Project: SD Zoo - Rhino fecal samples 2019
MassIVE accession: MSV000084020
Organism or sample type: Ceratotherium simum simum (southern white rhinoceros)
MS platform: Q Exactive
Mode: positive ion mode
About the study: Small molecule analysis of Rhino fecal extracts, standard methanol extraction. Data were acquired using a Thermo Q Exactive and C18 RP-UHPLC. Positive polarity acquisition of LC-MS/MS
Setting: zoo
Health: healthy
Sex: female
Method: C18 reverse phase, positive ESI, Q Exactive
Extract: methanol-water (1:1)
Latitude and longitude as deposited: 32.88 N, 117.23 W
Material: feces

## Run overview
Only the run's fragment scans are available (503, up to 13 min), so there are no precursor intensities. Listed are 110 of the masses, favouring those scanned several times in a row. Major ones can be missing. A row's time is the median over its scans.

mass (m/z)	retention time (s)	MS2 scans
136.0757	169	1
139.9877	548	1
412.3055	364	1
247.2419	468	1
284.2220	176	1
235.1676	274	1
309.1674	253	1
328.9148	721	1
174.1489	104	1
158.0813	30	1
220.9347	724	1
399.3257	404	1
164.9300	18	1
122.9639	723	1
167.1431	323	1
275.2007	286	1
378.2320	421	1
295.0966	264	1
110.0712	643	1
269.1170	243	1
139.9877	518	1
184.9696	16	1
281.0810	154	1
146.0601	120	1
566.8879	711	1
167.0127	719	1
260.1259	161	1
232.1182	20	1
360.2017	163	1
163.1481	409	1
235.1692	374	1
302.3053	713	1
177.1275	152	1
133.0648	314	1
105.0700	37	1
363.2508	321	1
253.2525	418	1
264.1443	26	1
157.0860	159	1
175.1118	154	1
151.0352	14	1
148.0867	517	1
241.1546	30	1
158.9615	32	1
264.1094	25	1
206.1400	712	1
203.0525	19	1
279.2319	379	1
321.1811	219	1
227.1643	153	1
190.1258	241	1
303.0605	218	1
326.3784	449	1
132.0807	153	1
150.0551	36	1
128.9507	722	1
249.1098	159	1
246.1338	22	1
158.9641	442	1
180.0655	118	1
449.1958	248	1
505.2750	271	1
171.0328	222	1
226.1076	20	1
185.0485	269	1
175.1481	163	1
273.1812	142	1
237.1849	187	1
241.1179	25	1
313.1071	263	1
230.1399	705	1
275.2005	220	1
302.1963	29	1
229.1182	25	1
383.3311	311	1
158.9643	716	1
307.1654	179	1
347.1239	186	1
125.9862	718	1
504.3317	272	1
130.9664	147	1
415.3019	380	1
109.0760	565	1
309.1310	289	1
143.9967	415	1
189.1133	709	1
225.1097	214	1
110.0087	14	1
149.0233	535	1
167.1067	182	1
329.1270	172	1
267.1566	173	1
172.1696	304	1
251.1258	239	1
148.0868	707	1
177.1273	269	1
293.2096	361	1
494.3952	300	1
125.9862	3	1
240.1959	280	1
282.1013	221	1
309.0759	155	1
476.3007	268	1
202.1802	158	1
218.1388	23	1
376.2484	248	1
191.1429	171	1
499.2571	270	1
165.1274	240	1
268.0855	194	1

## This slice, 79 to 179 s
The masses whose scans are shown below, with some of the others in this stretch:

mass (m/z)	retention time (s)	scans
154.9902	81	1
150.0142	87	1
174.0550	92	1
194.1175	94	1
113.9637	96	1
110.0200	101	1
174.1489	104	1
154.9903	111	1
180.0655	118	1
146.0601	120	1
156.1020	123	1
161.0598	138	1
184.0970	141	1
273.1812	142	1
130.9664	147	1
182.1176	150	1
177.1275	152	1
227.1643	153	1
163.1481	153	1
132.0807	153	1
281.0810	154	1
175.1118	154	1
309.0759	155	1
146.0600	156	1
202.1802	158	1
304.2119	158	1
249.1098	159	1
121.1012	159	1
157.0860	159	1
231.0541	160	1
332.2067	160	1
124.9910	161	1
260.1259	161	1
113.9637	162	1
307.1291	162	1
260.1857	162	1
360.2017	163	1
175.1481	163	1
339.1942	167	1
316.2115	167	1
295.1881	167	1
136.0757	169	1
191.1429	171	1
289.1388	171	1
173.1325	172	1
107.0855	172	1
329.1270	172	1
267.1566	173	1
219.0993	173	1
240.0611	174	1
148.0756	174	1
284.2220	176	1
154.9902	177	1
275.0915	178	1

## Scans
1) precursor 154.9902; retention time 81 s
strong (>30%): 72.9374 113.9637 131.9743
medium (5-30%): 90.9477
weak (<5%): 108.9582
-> Likely inorganic or metal-containing ion.

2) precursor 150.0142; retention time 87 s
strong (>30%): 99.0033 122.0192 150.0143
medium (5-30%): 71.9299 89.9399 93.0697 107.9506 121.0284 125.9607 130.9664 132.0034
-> Losses from the precursor: H2O to 132.0034, CO to 122.0192. Formula: undetermined. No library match.

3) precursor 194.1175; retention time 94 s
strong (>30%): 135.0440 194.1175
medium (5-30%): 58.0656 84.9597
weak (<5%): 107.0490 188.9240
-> Tentatively (4-carboxyphenyl)methyl-trimethylazanium, C[N+](C)(C)Cc1ccc(C(=O)O)cc1 (C11H16NO2, [M]+).
Annotated peaks: 194.1175 = C11H16NO2+ precursor | 135.0440 = C8H7O2+ loss of C3H9N | 107.0490 = C7H7O+ loss of C4H9NO | 58.0656 = C3H8N+ loss of C8H8O2
Possible structures for C11H16NO2 [M]+ (probability): (4-carboxyphenyl)methyl-trimethylazanium, C[N+](C)(C)Cc1ccc(C(=O)O)cc1, p=57% | (3-carboxyphenyl)methyl-trimethylazanium, C[N+](C)(C)Cc1cccc(C(=O)O)c1, p=6% | other, p=37%

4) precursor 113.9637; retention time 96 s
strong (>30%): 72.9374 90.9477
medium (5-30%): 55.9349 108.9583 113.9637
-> Likely inorganic or metal-containing ion.

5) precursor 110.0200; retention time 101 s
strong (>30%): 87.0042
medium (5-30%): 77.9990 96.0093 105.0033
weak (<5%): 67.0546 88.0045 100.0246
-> Likely inorganic or metal-containing ion. A better scan would help confirm this.

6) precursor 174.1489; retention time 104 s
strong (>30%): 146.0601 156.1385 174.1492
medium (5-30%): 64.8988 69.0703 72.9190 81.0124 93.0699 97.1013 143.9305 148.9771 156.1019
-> Ion C9H20NO2+, likely [M+H]+ of C9H19NO2; structure open. A better scan would help confirm this.
Annotated peaks: 174.1492 = C9H20NO2+ precursor | 156.1385 = C9H18NO+ loss of H2O | 97.1013 = C7H13+ loss of C2H7NO2 | 93.0699 = C7H9+ | 69.0703 = C5H9+ loss of C4H11NO2

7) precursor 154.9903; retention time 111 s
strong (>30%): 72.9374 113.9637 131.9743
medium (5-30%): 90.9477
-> Likely inorganic or metal-containing ion.

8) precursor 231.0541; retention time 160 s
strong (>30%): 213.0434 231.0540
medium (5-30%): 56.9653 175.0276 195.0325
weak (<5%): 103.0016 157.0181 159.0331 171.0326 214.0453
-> Likely metal adduct ion.

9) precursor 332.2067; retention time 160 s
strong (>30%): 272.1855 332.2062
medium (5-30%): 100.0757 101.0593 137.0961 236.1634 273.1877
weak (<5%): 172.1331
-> Ion C16H30NO6+, likely [M+H]+ of C16H29NO6; structure open.
Annotated peaks: 332.2062 = C16H30NO6+ precursor | 272.1855 = C14H26NO4+ loss of C2H4O2 | 172.1331 = C9H18NO2+ loss of C7H12O4 | 137.0961 = C9H13O+ loss of C7H17NO5 | 101.0593 = C5H9O2+ | 100.0757 = C5H10NO+

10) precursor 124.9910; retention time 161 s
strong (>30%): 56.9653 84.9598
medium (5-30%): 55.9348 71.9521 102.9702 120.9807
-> Likely inorganic or metal-containing ion.

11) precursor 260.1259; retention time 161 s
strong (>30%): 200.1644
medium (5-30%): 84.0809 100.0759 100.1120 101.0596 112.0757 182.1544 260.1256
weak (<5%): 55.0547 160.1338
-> Small ions: 112.0757 C6H10NO+, 101.0596 C5H9O2+, 100.1120 C6H14N+, 100.0759 C5H10NO+, 84.0809 C5H10N+. Formula: undetermined. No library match.

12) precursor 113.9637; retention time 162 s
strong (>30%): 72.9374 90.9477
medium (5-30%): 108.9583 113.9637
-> Probably not a sample metabolite as such: iron adduct ion, FeC2H4NO+.

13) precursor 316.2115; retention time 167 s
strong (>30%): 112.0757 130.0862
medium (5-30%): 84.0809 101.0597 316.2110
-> Ion C16H30NO5+, likely [M+H]+ of C16H29NO5; structure open.
Annotated peaks: 316.2110 = C16H30NO5+ precursor | 130.0862 = C6H12NO2+ loss of C10H18O3 | 112.0757 = C6H10NO+ | 101.0597 = C5H9O2+ | 84.0809 = C5H10N+

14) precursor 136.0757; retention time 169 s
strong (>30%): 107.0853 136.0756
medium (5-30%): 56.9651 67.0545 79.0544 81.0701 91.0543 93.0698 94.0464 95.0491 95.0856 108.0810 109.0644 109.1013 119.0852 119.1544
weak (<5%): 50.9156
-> Ion formula C8H10NO+; adduct and structure open.
Annotated peaks: 136.0756 = C8H10NO+ precursor | 109.0644 = C7H9O+ loss of HCN | 108.0810 = C7H10N+ loss of CO | 95.0491 = C6H7O+ loss of C2H3N | 93.0698 = C7H9+ loss of HNCO | 91.0543 = C7H7+ loss of CH3NO | 81.0701 = C6H9+ loss of C2HNO | 79.0544 = C6H7+ loss of C2H3NO | 67.0545 = C5H7+ loss of C3H3NO

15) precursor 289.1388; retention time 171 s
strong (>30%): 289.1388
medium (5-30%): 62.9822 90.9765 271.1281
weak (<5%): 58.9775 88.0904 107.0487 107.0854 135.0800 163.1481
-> Losses from the precursor: H2O to 271.1281. Small ions: 163.1481 C12H19+. Formula: undetermined. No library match.

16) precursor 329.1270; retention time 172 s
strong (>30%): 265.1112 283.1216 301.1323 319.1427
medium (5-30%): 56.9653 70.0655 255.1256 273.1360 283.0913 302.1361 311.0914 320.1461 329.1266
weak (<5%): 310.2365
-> Losses from the precursor: CO to 301.1323, CH2O2 to 283.1216, CH2O2 + H2O to 265.1112. Small ions: 70.0655 C4H8N+. Formula: undetermined. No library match.

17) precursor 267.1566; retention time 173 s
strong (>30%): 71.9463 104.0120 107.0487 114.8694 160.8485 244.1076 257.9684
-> Ion formula C13H24NaO4+; adduct and structure open. This ion alone may not settle the call. Much of the strong signal is not assigned to this ion.

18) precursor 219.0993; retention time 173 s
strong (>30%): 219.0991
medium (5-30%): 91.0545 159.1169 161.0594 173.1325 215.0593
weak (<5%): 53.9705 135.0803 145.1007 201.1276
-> Ion formula C11H16NaO3+; adduct and structure open. This ion alone may not settle the call.

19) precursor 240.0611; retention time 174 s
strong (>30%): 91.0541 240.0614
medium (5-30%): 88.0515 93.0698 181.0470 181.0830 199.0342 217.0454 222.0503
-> Losses from the precursor: H2O to 222.0503. Small ions: 93.0698 C7H9+, 91.0541 C7H7+. Commonly read as 91.0541 (benzyl or tropylium), though other structures fit. Formula: undetermined. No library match.

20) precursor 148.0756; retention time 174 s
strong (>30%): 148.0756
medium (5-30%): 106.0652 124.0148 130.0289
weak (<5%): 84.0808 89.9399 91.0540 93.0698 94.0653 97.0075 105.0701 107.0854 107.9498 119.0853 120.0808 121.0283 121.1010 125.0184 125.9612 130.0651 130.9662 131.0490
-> Ion formula C9H10NO+; adduct and structure open.

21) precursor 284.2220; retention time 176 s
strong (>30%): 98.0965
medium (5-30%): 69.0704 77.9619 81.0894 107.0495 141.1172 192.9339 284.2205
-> Tentative composition C16H30NO3+.
Annotated peaks: 284.2205 = C16H30NO3+ precursor | 107.0495 = C7H7O+ | 98.0965 = C6H12N+ loss of C10H18O3 | 69.0704 = C5H9+
Possible structures for C16H29NO3 [M+H]+ (probability): C=C(C)C(O)(CCCCC)C(=O)OC1(C)CCNCC1, p=10% | other, p=90%

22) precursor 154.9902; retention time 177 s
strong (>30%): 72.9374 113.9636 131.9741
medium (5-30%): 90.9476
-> Likely inorganic or metal-containing ion.

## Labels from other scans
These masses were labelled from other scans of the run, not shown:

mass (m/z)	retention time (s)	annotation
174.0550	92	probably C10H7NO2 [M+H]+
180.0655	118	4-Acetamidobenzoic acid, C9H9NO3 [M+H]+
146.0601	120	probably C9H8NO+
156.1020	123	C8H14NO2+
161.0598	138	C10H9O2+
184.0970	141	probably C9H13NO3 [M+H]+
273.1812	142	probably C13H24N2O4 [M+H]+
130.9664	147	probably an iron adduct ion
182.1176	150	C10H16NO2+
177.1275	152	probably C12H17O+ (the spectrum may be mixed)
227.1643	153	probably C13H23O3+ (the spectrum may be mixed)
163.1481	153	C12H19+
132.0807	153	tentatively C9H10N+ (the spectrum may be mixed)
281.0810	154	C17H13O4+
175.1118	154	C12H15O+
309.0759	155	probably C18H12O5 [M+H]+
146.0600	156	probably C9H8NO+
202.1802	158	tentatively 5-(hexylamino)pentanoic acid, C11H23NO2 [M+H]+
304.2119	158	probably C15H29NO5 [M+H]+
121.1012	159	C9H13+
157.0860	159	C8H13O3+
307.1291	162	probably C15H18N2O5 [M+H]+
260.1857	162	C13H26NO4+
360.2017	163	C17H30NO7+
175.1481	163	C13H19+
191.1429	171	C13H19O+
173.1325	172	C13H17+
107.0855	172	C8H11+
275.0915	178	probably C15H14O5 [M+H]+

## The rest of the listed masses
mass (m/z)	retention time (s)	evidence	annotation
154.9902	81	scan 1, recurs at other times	probably an inorganic or metal-containing ion (perhaps background, or a peak's tail)
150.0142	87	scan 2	unlabelled
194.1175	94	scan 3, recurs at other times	tentatively (4-carboxyphenyl)methyl-trimethylazanium, C11H16NO2 [M]+, usually a lab contaminant (perhaps background, or a peak's tail)
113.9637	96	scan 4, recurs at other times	probably an inorganic or metal-containing ion (perhaps background, or a peak's tail)
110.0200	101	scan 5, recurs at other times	probably an inorganic or metal-containing ion (perhaps background, or a peak's tail)
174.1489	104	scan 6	probably C9H19NO2 [M+H]+
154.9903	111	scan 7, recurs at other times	probably an inorganic or metal-containing ion (perhaps background, or a peak's tail)
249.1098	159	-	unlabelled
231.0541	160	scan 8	probably a metal adduct ion
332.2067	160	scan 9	probably C16H29NO6 [M+H]+
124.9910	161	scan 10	probably an inorganic or metal-containing ion
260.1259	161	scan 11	unlabelled
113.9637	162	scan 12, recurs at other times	probably an iron adduct ion (perhaps background, or a peak's tail)
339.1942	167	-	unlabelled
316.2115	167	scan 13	probably C16H29NO5 [M+H]+
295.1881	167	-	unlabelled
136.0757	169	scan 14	C8H10NO+
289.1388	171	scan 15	unlabelled
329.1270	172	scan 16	unlabelled
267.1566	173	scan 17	probably C13H24NaO4+ (the spectrum may be mixed)
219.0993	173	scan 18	probably C11H16NaO3+
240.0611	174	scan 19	unlabelled
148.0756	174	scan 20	probably C9H10NO+
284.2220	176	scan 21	tentatively C16H30NO3+
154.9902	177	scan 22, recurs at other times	probably an inorganic or metal-containing ion (perhaps background, or a peak's tail)